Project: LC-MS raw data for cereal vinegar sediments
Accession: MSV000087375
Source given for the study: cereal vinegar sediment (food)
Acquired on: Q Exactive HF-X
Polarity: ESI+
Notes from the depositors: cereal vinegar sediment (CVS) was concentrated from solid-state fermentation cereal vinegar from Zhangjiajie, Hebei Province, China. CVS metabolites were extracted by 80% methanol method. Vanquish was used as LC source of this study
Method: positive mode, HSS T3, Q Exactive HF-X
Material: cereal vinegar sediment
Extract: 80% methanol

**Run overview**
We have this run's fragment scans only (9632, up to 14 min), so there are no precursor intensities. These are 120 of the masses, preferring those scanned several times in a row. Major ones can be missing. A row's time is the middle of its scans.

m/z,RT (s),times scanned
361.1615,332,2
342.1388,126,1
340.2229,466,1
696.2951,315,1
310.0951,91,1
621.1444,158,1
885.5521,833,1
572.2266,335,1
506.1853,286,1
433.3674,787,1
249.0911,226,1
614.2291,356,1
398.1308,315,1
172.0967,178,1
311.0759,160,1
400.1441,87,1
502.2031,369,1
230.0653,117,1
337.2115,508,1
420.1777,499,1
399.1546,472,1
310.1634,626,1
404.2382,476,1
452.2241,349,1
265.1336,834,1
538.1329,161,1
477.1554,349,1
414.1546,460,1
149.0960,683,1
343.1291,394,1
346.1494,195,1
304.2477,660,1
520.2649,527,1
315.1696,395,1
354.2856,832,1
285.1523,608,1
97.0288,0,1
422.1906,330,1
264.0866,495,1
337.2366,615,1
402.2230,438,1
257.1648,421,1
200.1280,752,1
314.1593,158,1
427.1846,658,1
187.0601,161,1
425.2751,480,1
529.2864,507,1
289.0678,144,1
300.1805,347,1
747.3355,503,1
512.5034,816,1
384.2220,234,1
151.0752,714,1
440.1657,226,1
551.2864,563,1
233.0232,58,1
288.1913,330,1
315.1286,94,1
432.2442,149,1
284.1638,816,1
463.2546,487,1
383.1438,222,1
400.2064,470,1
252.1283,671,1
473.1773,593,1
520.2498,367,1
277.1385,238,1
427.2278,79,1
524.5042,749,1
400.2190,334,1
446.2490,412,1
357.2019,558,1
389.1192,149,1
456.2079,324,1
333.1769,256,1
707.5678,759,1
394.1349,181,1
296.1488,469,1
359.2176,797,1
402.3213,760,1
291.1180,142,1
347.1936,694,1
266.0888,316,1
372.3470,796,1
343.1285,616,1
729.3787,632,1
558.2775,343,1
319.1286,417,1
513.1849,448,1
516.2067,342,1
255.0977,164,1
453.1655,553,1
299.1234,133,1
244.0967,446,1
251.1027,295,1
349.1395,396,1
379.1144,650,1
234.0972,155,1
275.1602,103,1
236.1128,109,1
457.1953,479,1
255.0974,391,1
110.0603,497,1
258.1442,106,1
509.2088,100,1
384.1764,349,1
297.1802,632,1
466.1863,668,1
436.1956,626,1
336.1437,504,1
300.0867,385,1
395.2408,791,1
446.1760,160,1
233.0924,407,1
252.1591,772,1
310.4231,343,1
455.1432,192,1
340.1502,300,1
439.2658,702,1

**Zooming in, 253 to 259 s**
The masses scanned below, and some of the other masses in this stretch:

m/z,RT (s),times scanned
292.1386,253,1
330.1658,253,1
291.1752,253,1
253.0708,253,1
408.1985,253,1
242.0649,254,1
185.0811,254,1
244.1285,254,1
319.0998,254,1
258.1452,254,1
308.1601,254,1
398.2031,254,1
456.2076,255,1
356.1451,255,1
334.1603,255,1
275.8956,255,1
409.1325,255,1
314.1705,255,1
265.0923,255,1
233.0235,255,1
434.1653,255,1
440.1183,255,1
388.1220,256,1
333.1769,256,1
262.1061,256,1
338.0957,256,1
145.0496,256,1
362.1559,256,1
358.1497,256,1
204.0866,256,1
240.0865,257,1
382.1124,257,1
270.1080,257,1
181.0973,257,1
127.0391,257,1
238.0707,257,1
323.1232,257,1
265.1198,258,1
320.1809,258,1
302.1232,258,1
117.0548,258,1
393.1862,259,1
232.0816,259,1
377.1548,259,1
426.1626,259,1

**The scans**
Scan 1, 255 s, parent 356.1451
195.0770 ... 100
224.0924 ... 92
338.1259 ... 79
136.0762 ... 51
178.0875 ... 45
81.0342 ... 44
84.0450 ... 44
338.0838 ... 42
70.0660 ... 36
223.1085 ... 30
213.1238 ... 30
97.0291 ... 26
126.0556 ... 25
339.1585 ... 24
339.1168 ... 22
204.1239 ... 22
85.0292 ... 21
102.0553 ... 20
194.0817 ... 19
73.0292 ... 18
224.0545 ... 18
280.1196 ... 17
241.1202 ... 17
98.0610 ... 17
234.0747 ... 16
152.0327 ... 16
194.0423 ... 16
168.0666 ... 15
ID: Fragments with one fitting formula: 168.0666 C8H10NO3+, 136.0762 C8H10NO+, 126.0556 C6H8NO2+, 102.0553 C4H8NO2+, 98.0610 C5H8NO+, 97.0291 C5H5O2+, 85.0292 C4H5O2+, 84.0450 C4H6NO+, 81.0342 C5H5O+, 73.0292 C3H5O2+, 70.0660 C4H8N+. Often a marker: 136.0762 (tyrosine immonium), 84.0450 (glutamate or glutamine fragment), 70.0660 (proline immonium); isomers are possible.

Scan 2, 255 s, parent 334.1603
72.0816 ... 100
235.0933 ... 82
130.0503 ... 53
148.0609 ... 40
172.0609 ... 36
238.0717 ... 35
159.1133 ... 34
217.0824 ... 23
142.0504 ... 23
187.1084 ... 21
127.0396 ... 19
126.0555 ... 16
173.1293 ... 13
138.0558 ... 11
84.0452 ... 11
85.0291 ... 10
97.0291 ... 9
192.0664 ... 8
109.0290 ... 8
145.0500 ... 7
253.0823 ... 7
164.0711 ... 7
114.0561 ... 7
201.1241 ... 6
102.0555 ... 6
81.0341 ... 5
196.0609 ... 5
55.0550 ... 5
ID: [M+H]+ of C13H23N3O7; a weak lead is Val-Ser-Glu, CC(C)C(N)C(=O)NC(CO)C(=O)NC(CCC(=O)O)C(=O)O or something close to it. Estimated probability 0.51.
Peak assignments: m/z 55.0550 C4H7+; m/z 72.0816 C4H10N+; m/z 81.0341 C5H5O+; m/z 84.0452 C4H6NO+; m/z 85.0291 C4H5O2+; m/z 97.0291 C5H5O2+; m/z 102.0555 C4H8NO2+; m/z 109.0290 C6H5O2+; m/z 114.0561 C5H8NO2+; m/z 126.0555 C6H8NO2+; m/z 127.0396 C6H7O3+; m/z 130.0503 C5H8NO3+; m/z 138.0558 C7H8NO2+; m/z 142.0504 C6H8NO3+; m/z 145.0500 C6H9O4+; m/z 148.0609 C5H10NO4+; m/z 159.1133 C7H15N2O2+; m/z 164.0711 C9H10NO2+; m/z 172.0609 C7H10NO4+; m/z 173.1293 C8H17N2O2+; m/z 187.1084 C8H15N2O3+; m/z 192.0664 C10H10NO3+; m/z 201.1241 C9H17N2O3+; m/z 217.0824 C8H13N2O5+; m/z 235.0933 C8H15N2O6+; m/z 238.0717 C11H12NO5+; m/z 253.0823 C11H13N2O5+
Ranked candidates for C13H23N3O7 [M+H]+: Val-Ser-Glu, CC(C)C(N)C(=O)NC(CO)C(=O)NC(CCC(=O)O)C(=O)O: 0.16; not listed: 0.84

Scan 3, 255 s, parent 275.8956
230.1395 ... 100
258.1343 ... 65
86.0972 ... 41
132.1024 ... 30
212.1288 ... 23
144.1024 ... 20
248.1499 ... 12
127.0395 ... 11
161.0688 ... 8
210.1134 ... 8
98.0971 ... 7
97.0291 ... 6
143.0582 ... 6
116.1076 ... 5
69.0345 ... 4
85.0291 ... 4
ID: No annotation.

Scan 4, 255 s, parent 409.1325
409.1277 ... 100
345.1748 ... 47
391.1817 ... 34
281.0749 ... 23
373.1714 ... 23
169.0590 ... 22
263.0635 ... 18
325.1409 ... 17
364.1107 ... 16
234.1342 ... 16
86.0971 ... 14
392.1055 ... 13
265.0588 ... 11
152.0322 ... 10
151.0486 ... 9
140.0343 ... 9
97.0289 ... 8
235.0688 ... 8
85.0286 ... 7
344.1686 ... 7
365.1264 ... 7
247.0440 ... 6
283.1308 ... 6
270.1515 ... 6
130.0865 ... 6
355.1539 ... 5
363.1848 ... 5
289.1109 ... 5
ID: Losses from the precursor: C12H20O10 to 85.0286. Fragments with one fitting formula: 130.0865 C6H12NO2+, 97.0289 C5H5O2+, 86.0971 C5H12N+, 85.0286 C4H5O2+. Often a marker: 86.0971 (leucine or isoleucine immonium); isomers are possible.

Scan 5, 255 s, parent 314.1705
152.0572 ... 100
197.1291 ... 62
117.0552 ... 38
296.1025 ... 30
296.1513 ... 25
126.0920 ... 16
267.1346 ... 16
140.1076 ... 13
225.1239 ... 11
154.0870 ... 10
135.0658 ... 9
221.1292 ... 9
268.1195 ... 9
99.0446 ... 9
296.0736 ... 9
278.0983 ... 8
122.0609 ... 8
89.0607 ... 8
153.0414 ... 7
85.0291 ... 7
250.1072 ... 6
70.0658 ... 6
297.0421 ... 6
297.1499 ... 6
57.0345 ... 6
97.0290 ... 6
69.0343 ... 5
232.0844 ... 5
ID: Fragments with one fitting formula: 154.0870 C8H12NO2+, 140.1076 C8H14NO+, 135.0658 C5H11O4+, 126.0920 C7H12NO+, 122.0609 C7H8NO+, 117.0552 C5H9O3+, 99.0446 C5H7O2+, 97.0290 C5H5O2+, 85.0291 C4H5O2+, 70.0658 C4H8N+.

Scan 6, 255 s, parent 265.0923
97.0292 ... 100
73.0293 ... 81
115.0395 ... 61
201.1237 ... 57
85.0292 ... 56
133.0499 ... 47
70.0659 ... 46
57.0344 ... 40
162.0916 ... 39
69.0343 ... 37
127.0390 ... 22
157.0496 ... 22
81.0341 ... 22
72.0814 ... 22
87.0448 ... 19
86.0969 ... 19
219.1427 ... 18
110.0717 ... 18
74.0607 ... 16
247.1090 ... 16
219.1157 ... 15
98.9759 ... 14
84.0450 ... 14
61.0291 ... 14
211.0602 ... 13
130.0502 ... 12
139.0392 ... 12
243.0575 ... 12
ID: Losses from the precursor: C5H8O4 to 133.0499, C6H12O6 to 85.0292. Fragments with one fitting formula: 133.0499 C5H9O4+, 130.0502 C5H8NO3+, 115.0395 C5H7O3+, 110.0717 C5H8N3+, 97.0292 C5H5O2+, 87.0448 C4H7O2+, 86.0969 C5H12N+, 85.0292 C4H5O2+, 84.0450 C4H6NO+, 81.0341 C5H5O+, 74.0607 C3H8NO+, 73.0293 C3H5O2+, 72.0814 C4H10N+, 70.0659 C4H8N+, 69.0343 C4H5O+, 61.0291 C2H5O2+. Often a marker: 110.0717 (histidine immonium), 86.0969 (leucine or isoleucine immonium), 70.0659 (proline immonium); isomers are possible.

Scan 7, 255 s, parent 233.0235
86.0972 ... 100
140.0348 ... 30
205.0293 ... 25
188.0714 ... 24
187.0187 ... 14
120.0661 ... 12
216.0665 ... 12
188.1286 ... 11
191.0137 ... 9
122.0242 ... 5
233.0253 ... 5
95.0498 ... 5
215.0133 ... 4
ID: Losses from the precursor: CO to 205.0293, CH2O2 to 187.0187. Fragments with one fitting formula: 140.0348 C6H6NO3+.

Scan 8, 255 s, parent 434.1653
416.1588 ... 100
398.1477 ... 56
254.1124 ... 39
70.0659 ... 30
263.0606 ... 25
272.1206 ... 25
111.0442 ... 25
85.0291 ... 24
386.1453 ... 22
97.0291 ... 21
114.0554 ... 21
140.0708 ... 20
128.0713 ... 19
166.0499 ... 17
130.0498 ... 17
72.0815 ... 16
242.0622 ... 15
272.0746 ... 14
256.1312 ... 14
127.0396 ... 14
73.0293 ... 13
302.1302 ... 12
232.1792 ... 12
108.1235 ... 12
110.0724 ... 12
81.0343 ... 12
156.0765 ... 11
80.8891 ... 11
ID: Fragments with one fitting formula: 140.0708 C7H10NO2+, 128.0713 C6H10NO2+, 127.0396 C6H7O3+, 114.0554 C5H8NO2+, 111.0442 C6H7O2+, 97.0291 C5H5O2+, 85.0291 C4H5O2+, 81.0343 C5H5O+, 73.0293 C3H5O2+, 72.0815 C4H10N+, 70.0659 C4H8N+. Often a marker: 70.0659 (proline immonium); isomers are possible.

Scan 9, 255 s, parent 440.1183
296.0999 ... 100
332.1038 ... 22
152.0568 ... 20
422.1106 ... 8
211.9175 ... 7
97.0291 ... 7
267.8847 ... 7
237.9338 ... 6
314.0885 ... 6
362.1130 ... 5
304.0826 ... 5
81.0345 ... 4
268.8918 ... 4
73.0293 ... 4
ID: Fragments with one fitting formula: 97.0291 C5H5O2+. Ranked ion formulas (unconfirmed): C19H21F2N3O5P+, score 0.08.

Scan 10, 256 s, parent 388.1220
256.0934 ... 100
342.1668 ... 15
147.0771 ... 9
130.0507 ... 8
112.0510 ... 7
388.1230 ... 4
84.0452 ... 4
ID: Fragments with one fitting formula: 147.0771 C5H11N2O3+, 130.0507 C5H8NO3+, 112.0510 C4H6N3O+.

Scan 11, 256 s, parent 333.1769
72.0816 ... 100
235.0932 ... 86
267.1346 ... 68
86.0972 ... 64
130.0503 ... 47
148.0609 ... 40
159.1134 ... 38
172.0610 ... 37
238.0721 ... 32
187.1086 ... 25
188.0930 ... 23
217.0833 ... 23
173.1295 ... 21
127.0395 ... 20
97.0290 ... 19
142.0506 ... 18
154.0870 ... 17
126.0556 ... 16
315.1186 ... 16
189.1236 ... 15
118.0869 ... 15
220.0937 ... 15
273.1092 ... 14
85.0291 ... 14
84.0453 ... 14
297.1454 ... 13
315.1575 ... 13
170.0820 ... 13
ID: Fragments with one fitting formula: 173.1295 C8H17N2O2+, 170.0820 C8H12NO3+, 159.1134 C7H15N2O2+, 154.0870 C8H12NO2+, 148.0609 C5H10NO4+, 142.0506 C6H8NO3+, 130.0503 C5H8NO3+, 127.0395 C6H7O3+, 126.0556 C6H8NO2+, 118.0869 C5H12NO2+, 97.0290 C5H5O2+, 86.0972 C5H12N+, 85.0291 C4H5O2+, 72.0816 C4H10N+. Often a marker: 86.0972 (leucine or isoleucine immonium); isomers are possible.

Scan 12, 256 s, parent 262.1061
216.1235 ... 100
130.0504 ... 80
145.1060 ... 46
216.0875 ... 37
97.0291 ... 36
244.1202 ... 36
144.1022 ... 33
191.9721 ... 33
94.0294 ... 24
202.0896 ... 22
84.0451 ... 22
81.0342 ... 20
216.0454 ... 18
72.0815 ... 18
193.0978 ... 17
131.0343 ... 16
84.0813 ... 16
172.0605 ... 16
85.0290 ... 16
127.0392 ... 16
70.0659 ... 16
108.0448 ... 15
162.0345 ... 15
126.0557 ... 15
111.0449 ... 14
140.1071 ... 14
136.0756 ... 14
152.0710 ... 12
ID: Fragments with one fitting formula: 152.0710 C8H10NO2+, 144.1022 C7H14NO2+, 140.1071 C8H14NO+, 131.0343 C5H7O4+, 130.0504 C5H8NO3+, 127.0392 C6H7O3+, 126.0557 C6H8NO2+, 111.0449 C6H7O2+, 108.0448 C6H6NO+, 97.0291 C5H5O2+, 94.0294 C5H4NO+, 85.0290 C4H5O2+, 84.0813 C5H10N+, 84.0451 C4H6NO+, 81.0342 C5H5O+, 72.0815 C4H10N+, 70.0659 C4H8N+. Often a marker: 84.0813 (lysine or pipecolate immonium), 84.0451 (glutamate or glutamine fragment), 70.0659 (proline immonium); isomers are possible.

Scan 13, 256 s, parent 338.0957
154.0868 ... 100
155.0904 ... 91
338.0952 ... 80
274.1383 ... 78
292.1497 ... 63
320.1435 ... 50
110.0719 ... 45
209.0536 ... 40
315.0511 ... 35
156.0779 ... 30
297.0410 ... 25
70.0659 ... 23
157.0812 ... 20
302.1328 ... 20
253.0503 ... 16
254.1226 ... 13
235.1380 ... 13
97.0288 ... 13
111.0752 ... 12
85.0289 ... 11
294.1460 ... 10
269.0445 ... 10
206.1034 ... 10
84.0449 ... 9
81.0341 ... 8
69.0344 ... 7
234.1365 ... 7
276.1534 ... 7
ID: Losses from the precursor: C5H7NO3 to 209.0536. Fragments with one fitting formula: 156.0779 C6H10N3O2+, 154.0868 C8H12NO2+, 110.0719 C5H8N3+, 97.0288 C5H5O2+, 85.0289 C4H5O2+, 84.0449 C4H6NO+, 81.0341 C5H5O+, 70.0659 C4H8N+. Often a marker: 110.0719 (histidine immonium), 70.0659 (proline immonium); isomers are possible.

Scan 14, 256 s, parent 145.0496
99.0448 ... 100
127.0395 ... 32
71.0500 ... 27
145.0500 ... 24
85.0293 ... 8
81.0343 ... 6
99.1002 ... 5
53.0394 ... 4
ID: Ion formula C6H9O4+; adduct and structure open. Estimated probability 1.00.
Peak assignments: m/z 53.0394 C4H5+; m/z 71.0500 C4H7O+; m/z 81.0343 C5H5O+; m/z 85.0293 C4H5O2+; m/z 99.0448 C5H7O2+; m/z 127.0395 C6H7O3+; m/z 145.0500 C6H9O4+ precursor

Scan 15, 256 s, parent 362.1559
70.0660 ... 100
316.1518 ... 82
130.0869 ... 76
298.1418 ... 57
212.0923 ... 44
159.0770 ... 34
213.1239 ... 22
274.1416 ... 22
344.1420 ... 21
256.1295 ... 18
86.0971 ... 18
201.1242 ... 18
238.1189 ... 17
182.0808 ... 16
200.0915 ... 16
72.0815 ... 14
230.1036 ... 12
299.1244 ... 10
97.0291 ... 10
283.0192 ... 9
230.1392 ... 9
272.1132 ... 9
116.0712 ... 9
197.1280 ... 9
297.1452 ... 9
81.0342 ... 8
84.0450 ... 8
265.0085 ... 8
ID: Tentative composition C14H24N3O8+. Estimated probability 0.75.
Peak assignments: m/z 70.0660 C4H8N+; m/z 72.0815 C4H10N+; m/z 81.0342 C5H5O+; m/z 84.0450 C4H6NO+; m/z 86.0971 C5H12N+; m/z 97.0291 C5H5O2+; m/z 116.0712 C5H10NO2+; m/z 130.0869 C6H12NO2+; m/z 159.0770 C6H11N2O3+; m/z 201.1242 C9H17N2O3+; m/z 212.0923 C10H14NO4+; m/z 213.1239 C10H17N2O3+; m/z 230.1036 C10H16NO5+; m/z 230.1392 C11H20NO4+; m/z 238.1189 C11H16N3O3+; m/z 256.1295 C11H18N3O4+; m/z 272.1132 C12H18NO6+; m/z 274.1416 C11H20N3O5+; m/z 298.1418 C13H20N3O5+; m/z 299.1244 C13H19N2O6+; m/z 316.1518 C13H22N3O6+

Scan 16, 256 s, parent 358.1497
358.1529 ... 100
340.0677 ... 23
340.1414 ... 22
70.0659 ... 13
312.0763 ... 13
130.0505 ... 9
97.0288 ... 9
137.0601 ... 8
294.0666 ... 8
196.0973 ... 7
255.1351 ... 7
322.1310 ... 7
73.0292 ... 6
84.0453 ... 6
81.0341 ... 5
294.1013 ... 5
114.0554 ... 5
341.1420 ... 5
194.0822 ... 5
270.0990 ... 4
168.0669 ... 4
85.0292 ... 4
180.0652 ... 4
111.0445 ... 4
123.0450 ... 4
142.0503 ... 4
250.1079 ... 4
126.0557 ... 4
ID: C16H24NO8+; most likely C16H23NO8 as [M+H]+. No structure assigned. Estimated probability 0.71.
Peak assignments: m/z 70.0659 C4H8N+; m/z 73.0292 C3H5O2+; m/z 81.0341 C5H5O+; m/z 84.0453 C4H6NO+; m/z 85.0292 C4H5O2+; m/z 97.0288 C5H5O2+; m/z 111.0445 C6H7O2+; m/z 114.0554 C5H8NO2+; m/z 123.0450 C7H7O2+; m/z 126.0557 C6H8NO2+; m/z 130.0505 C5H8NO3+; m/z 137.0601 C8H9O2+; m/z 142.0503 C6H8NO3+; m/z 168.0669 C8H10NO3+; m/z 194.0822 C10H12NO3+; m/z 196.0973 C10H14NO3+; m/z 250.1079 C13H16NO4+; m/z 270.0990 C12H16NO6+; m/z 322.1310 C16H20NO6+; m/z 340.1414 C16H22NO7+; m/z 358.1529 C16H24NO8+ precursor

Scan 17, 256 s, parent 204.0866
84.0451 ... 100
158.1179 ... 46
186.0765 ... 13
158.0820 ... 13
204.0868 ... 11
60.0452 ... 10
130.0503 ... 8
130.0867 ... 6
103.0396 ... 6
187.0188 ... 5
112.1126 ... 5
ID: C8H14NO5+; most likely C8H13NO5 as [M+H]+. No structure assigned. Estimated probability 0.83.
Peak assignments: m/z 60.0452 C2H6NO+; m/z 84.0451 C4H6NO+; m/z 103.0396 C4H7O3+; m/z 130.0503 C5H8NO3+; m/z 130.0867 C6H12NO2+; m/z 158.0820 C7H12NO3+; m/z 186.0765 C8H12NO4+; m/z 204.0868 C8H14NO5+ precursor

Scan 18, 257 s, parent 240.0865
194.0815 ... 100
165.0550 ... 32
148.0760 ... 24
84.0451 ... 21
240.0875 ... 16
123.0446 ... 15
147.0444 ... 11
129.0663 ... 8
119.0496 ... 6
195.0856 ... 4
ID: Ion formula C11H14NO5+; adduct and structure open. Estimated probability 1.00. Likely class: Carboxylic acids and derivatives.
Peak assignments: m/z 84.0451 C4H6NO+; m/z 119.0496 C8H7O+; m/z 123.0446 C7H7O2+; m/z 147.0444 C9H7O2+; m/z 148.0760 C9H10NO+; m/z 165.0550 C9H9O3+; m/z 194.0815 C10H12NO3+; m/z 240.0875 C11H14NO5+ precursor

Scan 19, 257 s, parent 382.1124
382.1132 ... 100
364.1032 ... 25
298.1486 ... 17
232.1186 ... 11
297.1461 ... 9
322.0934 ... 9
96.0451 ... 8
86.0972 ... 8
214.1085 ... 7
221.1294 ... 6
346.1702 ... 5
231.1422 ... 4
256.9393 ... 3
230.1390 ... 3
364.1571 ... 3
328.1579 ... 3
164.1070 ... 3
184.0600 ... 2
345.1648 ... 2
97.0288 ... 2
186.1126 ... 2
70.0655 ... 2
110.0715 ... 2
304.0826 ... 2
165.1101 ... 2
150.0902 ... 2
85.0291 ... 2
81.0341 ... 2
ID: Tentative composition C15H21NNaO9+.

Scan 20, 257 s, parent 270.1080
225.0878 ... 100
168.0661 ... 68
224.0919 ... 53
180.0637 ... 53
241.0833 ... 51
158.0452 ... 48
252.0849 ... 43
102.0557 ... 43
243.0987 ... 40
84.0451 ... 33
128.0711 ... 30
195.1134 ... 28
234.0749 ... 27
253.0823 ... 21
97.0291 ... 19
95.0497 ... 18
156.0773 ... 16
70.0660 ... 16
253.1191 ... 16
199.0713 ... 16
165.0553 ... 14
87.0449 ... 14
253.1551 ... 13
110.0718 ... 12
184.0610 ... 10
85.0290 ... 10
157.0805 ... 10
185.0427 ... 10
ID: Losses from the precursor: NH3 to 253.0823, HCN to 243.0987, CH3NO to 225.0878. Fragments with one fitting formula: 168.0661 C8H10NO3+, 156.0773 C6H10N3O2+, 128.0711 C6H10NO2+, 110.0718 C5H8N3+, 102.0557 C4H8NO2+, 97.0291 C5H5O2+, 95.0497 C6H7O+, 87.0449 C4H7O2+, 85.0290 C4H5O2+, 84.0451 C4H6NO+. Often a marker: 84.0451 (glutamate or glutamine fragment); isomers are possible.

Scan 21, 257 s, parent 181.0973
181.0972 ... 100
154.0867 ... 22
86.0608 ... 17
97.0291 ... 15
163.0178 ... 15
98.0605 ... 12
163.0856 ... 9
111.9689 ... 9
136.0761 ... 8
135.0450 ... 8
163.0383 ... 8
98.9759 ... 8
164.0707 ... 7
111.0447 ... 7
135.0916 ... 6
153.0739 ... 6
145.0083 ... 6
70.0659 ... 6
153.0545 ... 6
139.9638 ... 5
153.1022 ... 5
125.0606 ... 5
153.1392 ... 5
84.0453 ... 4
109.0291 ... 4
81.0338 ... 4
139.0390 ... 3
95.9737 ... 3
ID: Ion formula C9H13N2O2+; adduct and structure open. Estimated probability 0.97.
Peak assignments: m/z 70.0659 C4H8N+; m/z 81.0338 C5H5O+; m/z 84.0453 C4H6NO+; m/z 86.0608 C4H8NO+; m/z 97.0291 C5H5O2+; m/z 98.0605 C5H8NO+; m/z 109.0291 C6H5O2+; m/z 111.0447 C6H7O2+; m/z 125.0606 C7H9O2+; m/z 135.0450 C8H7O2+; m/z 135.0916 C8H11N2+; m/z 136.0761 C8H10NO+; m/z 153.1022 C8H13N2O+; m/z 154.0867 C8H12NO2+; m/z 164.0707 C9H10NO2+; m/z 181.0972 C9H13N2O2+ precursor

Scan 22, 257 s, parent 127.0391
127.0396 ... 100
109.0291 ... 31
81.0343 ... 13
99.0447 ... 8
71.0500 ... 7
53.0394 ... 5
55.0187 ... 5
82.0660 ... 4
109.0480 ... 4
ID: Ion formula C6H7O3+; adduct and structure open. May be an in-source fragment. Estimated probability 1.00.
Peak assignments: m/z 53.0394 C4H5+; m/z 55.0187 C3H3O+; m/z 71.0500 C4H7O+; m/z 81.0343 C5H5O+; m/z 99.0447 C5H7O2+; m/z 109.0291 C6H5O2+; m/z 127.0396 C6H7O3+ precursor

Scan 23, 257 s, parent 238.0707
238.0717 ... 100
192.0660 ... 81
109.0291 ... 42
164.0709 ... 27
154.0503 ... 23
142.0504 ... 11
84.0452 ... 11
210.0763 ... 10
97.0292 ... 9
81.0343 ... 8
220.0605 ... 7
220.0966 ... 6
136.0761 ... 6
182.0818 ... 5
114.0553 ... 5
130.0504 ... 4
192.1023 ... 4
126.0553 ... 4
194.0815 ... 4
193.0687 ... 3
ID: Ion formula C11H12NO5+; adduct and structure open. Estimated probability 1.00. Likely class: Carboxylic acids and derivatives.
Peak assignments: m/z 81.0343 C5H5O+; m/z 84.0452 C4H6NO+; m/z 97.0292 C5H5O2+; m/z 109.0291 C6H5O2+; m/z 114.0553 C5H8NO2+; m/z 126.0553 C6H8NO2+; m/z 130.0504 C5H8NO3+; m/z 136.0761 C8H10NO+; m/z 142.0504 C6H8NO3+; m/z 154.0503 C7H8NO3+; m/z 164.0709 C9H10NO2+; m/z 182.0818 C9H12NO3+; m/z 192.0660 C10H10NO3+; m/z 194.0815 C10H12NO3+; m/z 210.0763 C10H12NO4+; m/z 220.0605 C11H10NO4+; m/z 238.0717 C11H12NO5+ precursor

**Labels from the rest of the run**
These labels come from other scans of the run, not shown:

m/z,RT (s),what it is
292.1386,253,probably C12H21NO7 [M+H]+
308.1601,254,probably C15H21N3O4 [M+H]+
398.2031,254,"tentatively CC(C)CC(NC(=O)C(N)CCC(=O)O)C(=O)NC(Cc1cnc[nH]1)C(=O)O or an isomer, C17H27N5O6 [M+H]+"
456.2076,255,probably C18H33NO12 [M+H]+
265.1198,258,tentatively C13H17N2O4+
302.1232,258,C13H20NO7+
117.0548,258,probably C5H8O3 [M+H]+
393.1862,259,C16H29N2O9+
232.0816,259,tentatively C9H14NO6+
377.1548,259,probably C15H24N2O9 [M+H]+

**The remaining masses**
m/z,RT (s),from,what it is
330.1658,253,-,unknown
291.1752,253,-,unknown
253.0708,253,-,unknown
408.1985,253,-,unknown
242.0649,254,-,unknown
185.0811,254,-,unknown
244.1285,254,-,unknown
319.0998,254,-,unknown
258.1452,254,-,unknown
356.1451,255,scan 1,unknown
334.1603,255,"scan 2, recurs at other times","tentatively Val-Ser-Glu or an isomer, C13H23N3O7 [M+H]+ (perhaps background, or a peak's tail)"
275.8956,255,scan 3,unknown
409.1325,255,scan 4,unknown
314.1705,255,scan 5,unknown
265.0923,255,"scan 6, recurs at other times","unknown (perhaps background, or a peak's tail)"
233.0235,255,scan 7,unknown
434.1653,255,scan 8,unknown
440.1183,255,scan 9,unknown
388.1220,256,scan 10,unknown
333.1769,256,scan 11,unknown
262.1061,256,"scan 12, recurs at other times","unknown (perhaps background, or a peak's tail)"
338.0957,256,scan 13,unknown
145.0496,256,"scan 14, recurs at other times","C6H9O4+ (perhaps background, or a peak's tail)"
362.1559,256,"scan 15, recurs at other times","tentatively C14H24N3O8+ (perhaps background, or a peak's tail)"
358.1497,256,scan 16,probably C16H23NO8 [M+H]+
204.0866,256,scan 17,probably C8H13NO5 [M+H]+
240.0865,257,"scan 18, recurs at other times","C11H14NO5+ (perhaps background, or a peak's tail)"
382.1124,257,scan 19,tentatively C15H21NNaO9+
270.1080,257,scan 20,unknown
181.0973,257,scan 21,C9H13N2O2+
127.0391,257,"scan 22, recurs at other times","C6H7O3+ (perhaps background, or a peak's tail)"
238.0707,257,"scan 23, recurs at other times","C11H12NO5+ (perhaps background, or a peak's tail)"
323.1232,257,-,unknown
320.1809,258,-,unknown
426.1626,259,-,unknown